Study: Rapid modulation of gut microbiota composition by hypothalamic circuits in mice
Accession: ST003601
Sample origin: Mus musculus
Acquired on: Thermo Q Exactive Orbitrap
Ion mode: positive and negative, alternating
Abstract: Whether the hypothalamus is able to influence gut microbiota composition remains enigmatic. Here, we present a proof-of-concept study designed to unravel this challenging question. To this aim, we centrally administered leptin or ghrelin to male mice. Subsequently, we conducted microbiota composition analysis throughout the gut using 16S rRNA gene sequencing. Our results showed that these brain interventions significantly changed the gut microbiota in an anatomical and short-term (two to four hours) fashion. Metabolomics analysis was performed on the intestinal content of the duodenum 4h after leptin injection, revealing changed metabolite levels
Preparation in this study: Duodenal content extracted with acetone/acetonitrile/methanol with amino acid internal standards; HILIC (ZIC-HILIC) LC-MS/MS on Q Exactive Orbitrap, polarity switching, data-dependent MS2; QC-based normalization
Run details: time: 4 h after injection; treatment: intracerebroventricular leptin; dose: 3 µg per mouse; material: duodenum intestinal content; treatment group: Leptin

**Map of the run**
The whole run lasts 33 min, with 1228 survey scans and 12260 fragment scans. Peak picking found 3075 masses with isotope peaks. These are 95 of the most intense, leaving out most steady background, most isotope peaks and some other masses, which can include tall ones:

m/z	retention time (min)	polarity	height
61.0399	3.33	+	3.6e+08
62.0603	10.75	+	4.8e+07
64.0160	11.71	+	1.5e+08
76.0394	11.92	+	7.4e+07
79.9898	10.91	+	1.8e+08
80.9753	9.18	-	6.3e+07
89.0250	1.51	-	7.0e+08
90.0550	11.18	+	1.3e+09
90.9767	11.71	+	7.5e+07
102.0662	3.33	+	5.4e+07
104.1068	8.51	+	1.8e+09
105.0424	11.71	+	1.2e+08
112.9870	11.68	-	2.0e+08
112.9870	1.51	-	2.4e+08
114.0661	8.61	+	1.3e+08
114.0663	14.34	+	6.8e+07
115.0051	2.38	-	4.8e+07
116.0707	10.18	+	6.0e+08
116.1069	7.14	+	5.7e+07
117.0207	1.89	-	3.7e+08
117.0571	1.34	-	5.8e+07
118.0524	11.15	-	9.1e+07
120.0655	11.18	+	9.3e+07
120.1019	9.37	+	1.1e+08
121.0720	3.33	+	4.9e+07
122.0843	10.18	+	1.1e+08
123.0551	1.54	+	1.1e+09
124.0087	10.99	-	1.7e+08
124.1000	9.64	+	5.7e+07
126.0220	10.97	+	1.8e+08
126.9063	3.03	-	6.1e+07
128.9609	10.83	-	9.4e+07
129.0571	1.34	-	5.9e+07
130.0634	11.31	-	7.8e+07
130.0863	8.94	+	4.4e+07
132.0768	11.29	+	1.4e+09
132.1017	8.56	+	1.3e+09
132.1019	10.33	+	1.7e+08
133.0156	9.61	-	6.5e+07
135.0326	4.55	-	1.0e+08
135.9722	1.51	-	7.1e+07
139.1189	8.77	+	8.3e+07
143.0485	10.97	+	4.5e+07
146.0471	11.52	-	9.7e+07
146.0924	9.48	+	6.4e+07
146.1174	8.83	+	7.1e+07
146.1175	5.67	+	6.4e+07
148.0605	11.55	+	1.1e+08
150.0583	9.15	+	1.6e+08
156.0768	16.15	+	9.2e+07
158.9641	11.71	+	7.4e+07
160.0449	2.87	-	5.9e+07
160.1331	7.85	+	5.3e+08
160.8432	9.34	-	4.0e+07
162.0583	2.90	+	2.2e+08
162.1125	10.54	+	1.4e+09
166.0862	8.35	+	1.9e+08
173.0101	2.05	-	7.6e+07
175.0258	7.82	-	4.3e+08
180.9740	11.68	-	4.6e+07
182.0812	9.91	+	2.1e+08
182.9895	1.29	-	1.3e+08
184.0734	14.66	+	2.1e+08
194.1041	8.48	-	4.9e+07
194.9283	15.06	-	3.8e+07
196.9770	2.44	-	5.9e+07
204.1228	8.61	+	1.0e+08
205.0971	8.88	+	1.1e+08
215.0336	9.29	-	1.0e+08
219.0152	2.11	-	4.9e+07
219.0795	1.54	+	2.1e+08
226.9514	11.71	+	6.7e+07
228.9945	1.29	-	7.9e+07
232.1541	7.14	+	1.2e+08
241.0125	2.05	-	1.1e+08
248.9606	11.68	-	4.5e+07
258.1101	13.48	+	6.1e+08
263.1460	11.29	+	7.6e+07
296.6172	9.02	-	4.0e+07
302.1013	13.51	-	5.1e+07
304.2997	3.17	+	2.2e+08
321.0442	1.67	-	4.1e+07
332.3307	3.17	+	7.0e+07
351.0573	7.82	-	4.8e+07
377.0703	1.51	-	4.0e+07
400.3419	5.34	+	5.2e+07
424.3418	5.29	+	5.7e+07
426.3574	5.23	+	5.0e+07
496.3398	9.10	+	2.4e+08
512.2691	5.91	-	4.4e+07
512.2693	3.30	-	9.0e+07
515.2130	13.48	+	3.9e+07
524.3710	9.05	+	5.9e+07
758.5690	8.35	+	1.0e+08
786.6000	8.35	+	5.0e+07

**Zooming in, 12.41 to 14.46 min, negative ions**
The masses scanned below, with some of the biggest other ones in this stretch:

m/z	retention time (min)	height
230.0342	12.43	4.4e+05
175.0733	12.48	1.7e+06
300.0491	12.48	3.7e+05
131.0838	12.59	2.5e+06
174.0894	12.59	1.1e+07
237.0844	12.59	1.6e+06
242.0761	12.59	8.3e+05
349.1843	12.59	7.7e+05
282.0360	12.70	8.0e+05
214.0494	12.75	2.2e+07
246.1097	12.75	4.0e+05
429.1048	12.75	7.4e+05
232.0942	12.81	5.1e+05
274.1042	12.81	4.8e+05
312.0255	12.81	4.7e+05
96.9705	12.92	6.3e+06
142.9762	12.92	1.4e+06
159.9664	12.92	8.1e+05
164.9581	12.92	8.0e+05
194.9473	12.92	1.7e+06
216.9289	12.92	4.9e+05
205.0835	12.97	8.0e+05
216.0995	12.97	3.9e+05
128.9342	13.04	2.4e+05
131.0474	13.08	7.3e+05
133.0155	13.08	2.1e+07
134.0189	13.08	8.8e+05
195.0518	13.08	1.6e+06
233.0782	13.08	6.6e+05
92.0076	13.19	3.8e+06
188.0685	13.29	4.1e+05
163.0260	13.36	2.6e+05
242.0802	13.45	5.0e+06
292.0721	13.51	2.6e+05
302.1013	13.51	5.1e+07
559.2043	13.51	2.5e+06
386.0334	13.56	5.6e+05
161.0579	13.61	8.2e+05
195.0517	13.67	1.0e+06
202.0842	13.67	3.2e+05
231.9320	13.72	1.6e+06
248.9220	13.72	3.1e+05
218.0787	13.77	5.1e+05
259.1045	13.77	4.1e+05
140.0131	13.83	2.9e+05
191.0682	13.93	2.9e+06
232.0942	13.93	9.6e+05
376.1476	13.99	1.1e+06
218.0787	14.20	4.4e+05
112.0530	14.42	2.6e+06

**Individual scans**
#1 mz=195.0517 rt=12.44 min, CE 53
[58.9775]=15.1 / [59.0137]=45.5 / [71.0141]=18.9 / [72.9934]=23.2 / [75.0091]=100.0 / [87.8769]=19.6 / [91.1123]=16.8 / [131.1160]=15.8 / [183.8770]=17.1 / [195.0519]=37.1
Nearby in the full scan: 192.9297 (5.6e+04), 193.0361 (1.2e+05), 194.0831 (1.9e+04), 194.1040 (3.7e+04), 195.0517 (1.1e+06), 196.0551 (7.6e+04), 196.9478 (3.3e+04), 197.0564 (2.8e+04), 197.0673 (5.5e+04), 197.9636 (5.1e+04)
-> Tentatively Gluconic acid, O=C(O)C(O)C(O)C(O)C(O)CO or a related isomer (C6H12O7, [M-H]-). (p = 0.66).
Structure candidates for C6H12O7 [M-H]-, most likely first:
  Gluconic acid, O=C(O)C(O)C(O)C(O)C(O)CO: 0.46
  6-(hydroxymethyl)oxane-2,2,3,4,5-pentol, OCC1OC(O)(O)C(O)C(O)C1O: 0.06
  2-[(1R)-1,2-dihydroxyethoxy]-3,4-dihydroxybutanoic acid, O=C(O)C(OC(O)CO)C(O)CO: 0.05
  2-hydroperoxy-6-(hydroxymethyl)oxane-3,4,5-triol, OCC1OC(OO)C(O)C(O)C1O: 0.04
  not listed: 0.39
Assigned peaks:
  59.0137 C2H3O2- (C4H8O5 lost)
  71.0141 C3H3O2- (C3H8O5 lost)
  72.9934 C2HO3- (C4H10O4 lost)
  75.0091 C2H3O3- (C4H8O4 lost)
  195.0519 C6H11O7- precursor

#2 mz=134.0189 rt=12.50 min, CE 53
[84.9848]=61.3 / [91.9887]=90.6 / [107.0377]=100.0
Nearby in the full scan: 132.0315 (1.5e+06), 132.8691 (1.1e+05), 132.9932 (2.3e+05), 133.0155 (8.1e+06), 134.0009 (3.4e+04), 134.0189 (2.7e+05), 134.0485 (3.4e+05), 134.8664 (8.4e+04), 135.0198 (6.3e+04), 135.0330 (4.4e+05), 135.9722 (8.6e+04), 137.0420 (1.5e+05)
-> Tentative composition C5HN4O-. The selected precursor is its M+1 isotope peak. The spectrum may be mixed.

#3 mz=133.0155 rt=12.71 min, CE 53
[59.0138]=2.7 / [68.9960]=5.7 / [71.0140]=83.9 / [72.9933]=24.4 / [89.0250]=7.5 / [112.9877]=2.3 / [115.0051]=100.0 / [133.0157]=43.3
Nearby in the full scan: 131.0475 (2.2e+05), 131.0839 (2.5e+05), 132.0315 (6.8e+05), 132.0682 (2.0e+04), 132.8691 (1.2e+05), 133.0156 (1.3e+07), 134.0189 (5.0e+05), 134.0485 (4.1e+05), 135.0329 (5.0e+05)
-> Tentative composition C5HN4O-. A better scan would help confirm this.

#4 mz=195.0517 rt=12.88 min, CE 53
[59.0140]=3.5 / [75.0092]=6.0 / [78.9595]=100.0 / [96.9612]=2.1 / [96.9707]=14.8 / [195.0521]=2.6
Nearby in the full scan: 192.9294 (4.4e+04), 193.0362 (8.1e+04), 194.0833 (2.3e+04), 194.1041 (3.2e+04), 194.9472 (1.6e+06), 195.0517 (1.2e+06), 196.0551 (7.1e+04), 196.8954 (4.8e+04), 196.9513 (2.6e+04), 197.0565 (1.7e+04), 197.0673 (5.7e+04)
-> Tentative composition C6H11O7-. A better scan would help confirm this. Much of the strong signal is not assigned to this ion. The spectrum may be mixed.

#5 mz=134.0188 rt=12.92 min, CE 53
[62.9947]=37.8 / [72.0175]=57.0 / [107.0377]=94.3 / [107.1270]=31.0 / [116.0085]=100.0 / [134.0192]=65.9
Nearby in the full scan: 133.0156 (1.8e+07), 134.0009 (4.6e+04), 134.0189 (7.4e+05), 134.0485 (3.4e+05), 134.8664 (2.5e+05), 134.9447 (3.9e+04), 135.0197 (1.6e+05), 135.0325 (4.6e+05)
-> Tentative composition C5HN4O-. The selected precursor is its M+1 isotope peak.

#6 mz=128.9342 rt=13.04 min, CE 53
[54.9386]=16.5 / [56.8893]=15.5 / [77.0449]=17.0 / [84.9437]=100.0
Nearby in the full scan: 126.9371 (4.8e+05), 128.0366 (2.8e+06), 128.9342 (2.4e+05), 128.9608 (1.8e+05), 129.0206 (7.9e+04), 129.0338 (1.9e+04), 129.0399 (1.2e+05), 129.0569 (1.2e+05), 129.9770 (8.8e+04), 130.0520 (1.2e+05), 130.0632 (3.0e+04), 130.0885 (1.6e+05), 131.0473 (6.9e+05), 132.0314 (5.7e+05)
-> Likely inorganic or metal-containing ion. (p = 0.65) The spectrum may be mixed.

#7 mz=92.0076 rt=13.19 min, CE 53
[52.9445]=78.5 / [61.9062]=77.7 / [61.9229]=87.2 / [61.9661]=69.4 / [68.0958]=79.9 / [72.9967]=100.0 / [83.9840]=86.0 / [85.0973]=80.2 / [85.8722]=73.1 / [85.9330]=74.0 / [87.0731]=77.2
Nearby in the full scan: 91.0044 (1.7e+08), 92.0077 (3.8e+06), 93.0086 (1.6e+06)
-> Likely inorganic or metal-containing ion. (p = 0.65)

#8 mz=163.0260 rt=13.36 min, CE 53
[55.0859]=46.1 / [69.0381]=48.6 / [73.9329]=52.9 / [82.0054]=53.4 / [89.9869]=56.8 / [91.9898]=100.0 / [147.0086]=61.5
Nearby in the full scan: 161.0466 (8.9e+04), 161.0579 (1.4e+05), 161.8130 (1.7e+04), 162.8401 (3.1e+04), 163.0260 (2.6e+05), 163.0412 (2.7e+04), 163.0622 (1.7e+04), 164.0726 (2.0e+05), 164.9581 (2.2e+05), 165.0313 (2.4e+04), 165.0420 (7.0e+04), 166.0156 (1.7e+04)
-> Tentative composition C6H3N4O2-. (p = 0.62)

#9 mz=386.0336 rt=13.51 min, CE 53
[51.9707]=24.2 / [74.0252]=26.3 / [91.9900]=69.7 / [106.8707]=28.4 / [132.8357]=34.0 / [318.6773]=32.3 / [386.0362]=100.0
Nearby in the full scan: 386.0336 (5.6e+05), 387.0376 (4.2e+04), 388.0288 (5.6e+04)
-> Likely inorganic or metal-containing ion. (p = 0.65)

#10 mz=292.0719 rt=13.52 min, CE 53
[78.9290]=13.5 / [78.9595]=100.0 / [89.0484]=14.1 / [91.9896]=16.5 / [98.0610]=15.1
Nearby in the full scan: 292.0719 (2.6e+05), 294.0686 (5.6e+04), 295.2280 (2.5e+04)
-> Likely Glycero-3-phosphocholine, C[N+](C)(C)CCOP(=O)([O-])OCC(O)CO (C8H20NO6P, [M+Cl]-). A better scan would help confirm this. (p = 0.81).
Structure candidates for C8H20NO6P [M+Cl]-, most likely first:
  Glycero-3-phosphocholine, C[N+](C)(C)CCOP(=O)([O-])OCC(O)CO: 0.81
  not listed: 0.19
Assigned peaks:
  98.0610 C5H8NO-

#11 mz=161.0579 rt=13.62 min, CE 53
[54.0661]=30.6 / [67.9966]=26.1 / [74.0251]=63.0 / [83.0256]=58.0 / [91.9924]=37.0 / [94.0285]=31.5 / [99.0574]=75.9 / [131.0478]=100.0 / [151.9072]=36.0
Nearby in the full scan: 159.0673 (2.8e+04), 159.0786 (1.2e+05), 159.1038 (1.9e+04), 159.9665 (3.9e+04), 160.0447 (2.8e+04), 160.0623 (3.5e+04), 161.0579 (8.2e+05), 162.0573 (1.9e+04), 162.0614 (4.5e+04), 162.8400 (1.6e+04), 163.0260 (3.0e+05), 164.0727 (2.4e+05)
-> Likely formula C5H10N2O4 ([M-H]-, ion C5H9N2O4-).

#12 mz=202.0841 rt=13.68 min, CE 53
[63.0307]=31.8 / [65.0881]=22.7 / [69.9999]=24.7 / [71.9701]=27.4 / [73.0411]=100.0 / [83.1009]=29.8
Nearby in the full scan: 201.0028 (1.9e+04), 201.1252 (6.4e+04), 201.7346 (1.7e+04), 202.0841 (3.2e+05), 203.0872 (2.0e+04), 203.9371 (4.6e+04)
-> Losses from the precursor: C5H7NO3 to 73.0411. Small ions: 73.0411 C2H5N2O-. Formula: undetermined. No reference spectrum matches.

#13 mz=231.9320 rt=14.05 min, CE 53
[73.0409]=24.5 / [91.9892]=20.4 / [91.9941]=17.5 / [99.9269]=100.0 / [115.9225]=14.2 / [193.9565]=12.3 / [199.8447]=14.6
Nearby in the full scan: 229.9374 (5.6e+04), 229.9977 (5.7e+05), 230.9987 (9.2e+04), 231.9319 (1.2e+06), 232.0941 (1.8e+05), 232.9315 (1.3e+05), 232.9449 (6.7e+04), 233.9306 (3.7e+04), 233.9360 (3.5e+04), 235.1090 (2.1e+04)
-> Likely inorganic or metal-containing ion. A better scan would help confirm this. (p = 0.78)

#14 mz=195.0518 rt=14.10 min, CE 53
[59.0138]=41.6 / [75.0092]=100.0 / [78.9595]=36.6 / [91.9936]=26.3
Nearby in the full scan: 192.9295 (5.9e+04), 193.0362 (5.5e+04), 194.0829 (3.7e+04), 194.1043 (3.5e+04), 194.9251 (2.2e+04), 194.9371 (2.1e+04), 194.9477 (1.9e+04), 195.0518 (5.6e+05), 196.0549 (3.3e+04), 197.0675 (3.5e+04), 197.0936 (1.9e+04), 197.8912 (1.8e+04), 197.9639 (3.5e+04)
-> Tentative composition C6H11O7-. (p = 0.89).
Assigned peaks:
  59.0138 C2H3O2- (C4H8O5 lost)
  75.0092 C2H3O3- (C4H8O4 lost)

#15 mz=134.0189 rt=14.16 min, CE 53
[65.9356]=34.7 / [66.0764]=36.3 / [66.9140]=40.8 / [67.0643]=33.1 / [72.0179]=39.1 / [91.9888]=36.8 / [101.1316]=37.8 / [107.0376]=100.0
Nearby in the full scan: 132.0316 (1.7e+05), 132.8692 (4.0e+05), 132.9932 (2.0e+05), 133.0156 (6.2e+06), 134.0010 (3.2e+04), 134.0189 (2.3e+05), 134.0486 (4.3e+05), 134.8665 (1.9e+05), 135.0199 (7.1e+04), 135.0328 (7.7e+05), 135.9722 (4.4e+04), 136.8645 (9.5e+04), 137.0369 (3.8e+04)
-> Tentative composition C5HN4O-. The selected precursor is its M+1 isotope peak. The spectrum may be mixed.

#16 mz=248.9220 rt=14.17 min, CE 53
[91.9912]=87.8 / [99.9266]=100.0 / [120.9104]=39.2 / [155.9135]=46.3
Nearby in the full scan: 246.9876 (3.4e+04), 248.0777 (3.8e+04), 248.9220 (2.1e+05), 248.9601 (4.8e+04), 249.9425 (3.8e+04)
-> Likely inorganic or metal-containing ion. (p = 0.65)

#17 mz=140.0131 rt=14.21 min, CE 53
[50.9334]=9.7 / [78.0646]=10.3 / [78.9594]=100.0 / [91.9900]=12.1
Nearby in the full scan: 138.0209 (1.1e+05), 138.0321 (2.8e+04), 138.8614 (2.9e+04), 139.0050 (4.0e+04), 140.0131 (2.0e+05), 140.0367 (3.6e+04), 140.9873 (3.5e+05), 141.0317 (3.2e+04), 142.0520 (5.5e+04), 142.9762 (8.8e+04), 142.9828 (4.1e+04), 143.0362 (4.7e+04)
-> Likely inorganic or metal-containing ion. (p = 0.65)

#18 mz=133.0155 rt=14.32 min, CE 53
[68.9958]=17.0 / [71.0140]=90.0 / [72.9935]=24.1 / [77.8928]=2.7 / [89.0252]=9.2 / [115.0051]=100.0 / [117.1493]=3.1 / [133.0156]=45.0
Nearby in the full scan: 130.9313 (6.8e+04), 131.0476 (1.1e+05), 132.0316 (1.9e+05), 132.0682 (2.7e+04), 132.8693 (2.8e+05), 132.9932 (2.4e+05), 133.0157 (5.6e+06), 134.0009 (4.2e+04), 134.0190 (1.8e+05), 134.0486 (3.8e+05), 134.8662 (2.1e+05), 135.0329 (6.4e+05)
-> Tentative composition C5HN4O-. A better scan would help confirm this.

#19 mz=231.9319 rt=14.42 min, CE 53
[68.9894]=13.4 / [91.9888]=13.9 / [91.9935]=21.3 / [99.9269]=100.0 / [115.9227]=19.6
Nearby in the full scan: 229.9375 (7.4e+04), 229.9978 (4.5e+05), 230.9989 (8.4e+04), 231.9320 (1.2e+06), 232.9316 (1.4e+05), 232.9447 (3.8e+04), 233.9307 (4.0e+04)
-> Likely inorganic or metal-containing ion. A better scan would help confirm this. (p = 0.78)

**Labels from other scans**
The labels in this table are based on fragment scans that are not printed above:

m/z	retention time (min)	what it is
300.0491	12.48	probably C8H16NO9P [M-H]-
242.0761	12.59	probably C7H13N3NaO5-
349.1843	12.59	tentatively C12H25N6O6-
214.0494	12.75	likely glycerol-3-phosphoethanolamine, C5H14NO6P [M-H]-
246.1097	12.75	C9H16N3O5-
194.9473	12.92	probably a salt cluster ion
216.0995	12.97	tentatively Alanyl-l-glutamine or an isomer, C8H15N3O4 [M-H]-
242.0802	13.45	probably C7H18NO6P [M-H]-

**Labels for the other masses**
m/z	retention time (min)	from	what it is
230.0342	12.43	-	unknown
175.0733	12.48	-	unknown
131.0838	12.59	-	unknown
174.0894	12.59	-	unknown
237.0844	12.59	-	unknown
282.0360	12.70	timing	probably [M-H+HCOONa]- of the molecule that gives 214.0494 (likely glycerol-3-phosphoethanolamine)
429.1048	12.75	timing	probably [2M-H]- of the molecule that gives 214.0494 (likely glycerol-3-phosphoethanolamine)
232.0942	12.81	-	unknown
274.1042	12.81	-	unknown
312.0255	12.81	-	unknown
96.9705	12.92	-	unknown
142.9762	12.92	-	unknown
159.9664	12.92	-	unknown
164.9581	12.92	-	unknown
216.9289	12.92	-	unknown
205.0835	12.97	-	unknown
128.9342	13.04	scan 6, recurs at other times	probably an inorganic or metal-containing ion (perhaps background, or a peak's tail)
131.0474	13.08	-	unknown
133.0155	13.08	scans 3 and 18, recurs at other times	tentatively C5HN4O- (perhaps background, or a peak's tail)
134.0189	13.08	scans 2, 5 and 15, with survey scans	probably an isotope peak of 133.0155
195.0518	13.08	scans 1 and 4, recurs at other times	tentatively Gluconic acid or an isomer, C6H12O7 [M-H]- (perhaps background, or a peak's tail)
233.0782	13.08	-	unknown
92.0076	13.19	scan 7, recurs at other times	probably an inorganic or metal-containing ion (perhaps background, or a peak's tail)
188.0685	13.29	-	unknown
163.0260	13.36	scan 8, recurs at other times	tentatively C6H3N4O2- (perhaps background, or a peak's tail)
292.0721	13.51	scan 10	likely Glycero-3-phosphocholine, C8H20NO6P [M+Cl]-
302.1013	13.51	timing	probably [M+HCOO]- of the molecule that gives 292.0721 (likely Glycero-3-phosphocholine)
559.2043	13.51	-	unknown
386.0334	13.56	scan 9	probably an inorganic or metal-containing ion
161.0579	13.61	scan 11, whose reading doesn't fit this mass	unknown
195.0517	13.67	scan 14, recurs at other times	tentatively C6H11O7- (perhaps background, or a peak's tail)
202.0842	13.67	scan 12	unknown
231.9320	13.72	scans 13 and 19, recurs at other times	probably an inorganic or metal-containing ion (perhaps background, or a peak's tail)
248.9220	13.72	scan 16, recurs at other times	probably an inorganic or metal-containing ion (perhaps background, or a peak's tail)
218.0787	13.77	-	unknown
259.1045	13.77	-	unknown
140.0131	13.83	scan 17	probably an inorganic or metal-containing ion
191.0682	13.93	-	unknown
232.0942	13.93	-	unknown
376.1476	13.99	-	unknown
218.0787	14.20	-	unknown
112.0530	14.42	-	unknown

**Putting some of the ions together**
- At 12.75 min, 3 masses probably come from one molecule, likely glycerol-3-phosphoethanolamine (C5H14NO6P): 214.0494 [M-H]-, 282.0360 [M-H+HCOONa]- and 429.1048 [2M-H]-.
- At 13.51 min, 2 masses probably come from one molecule, likely Glycero-3-phosphocholine (C8H20NO6P): 292.0721 [M+Cl]- and 302.1013 [M+HCOO]-.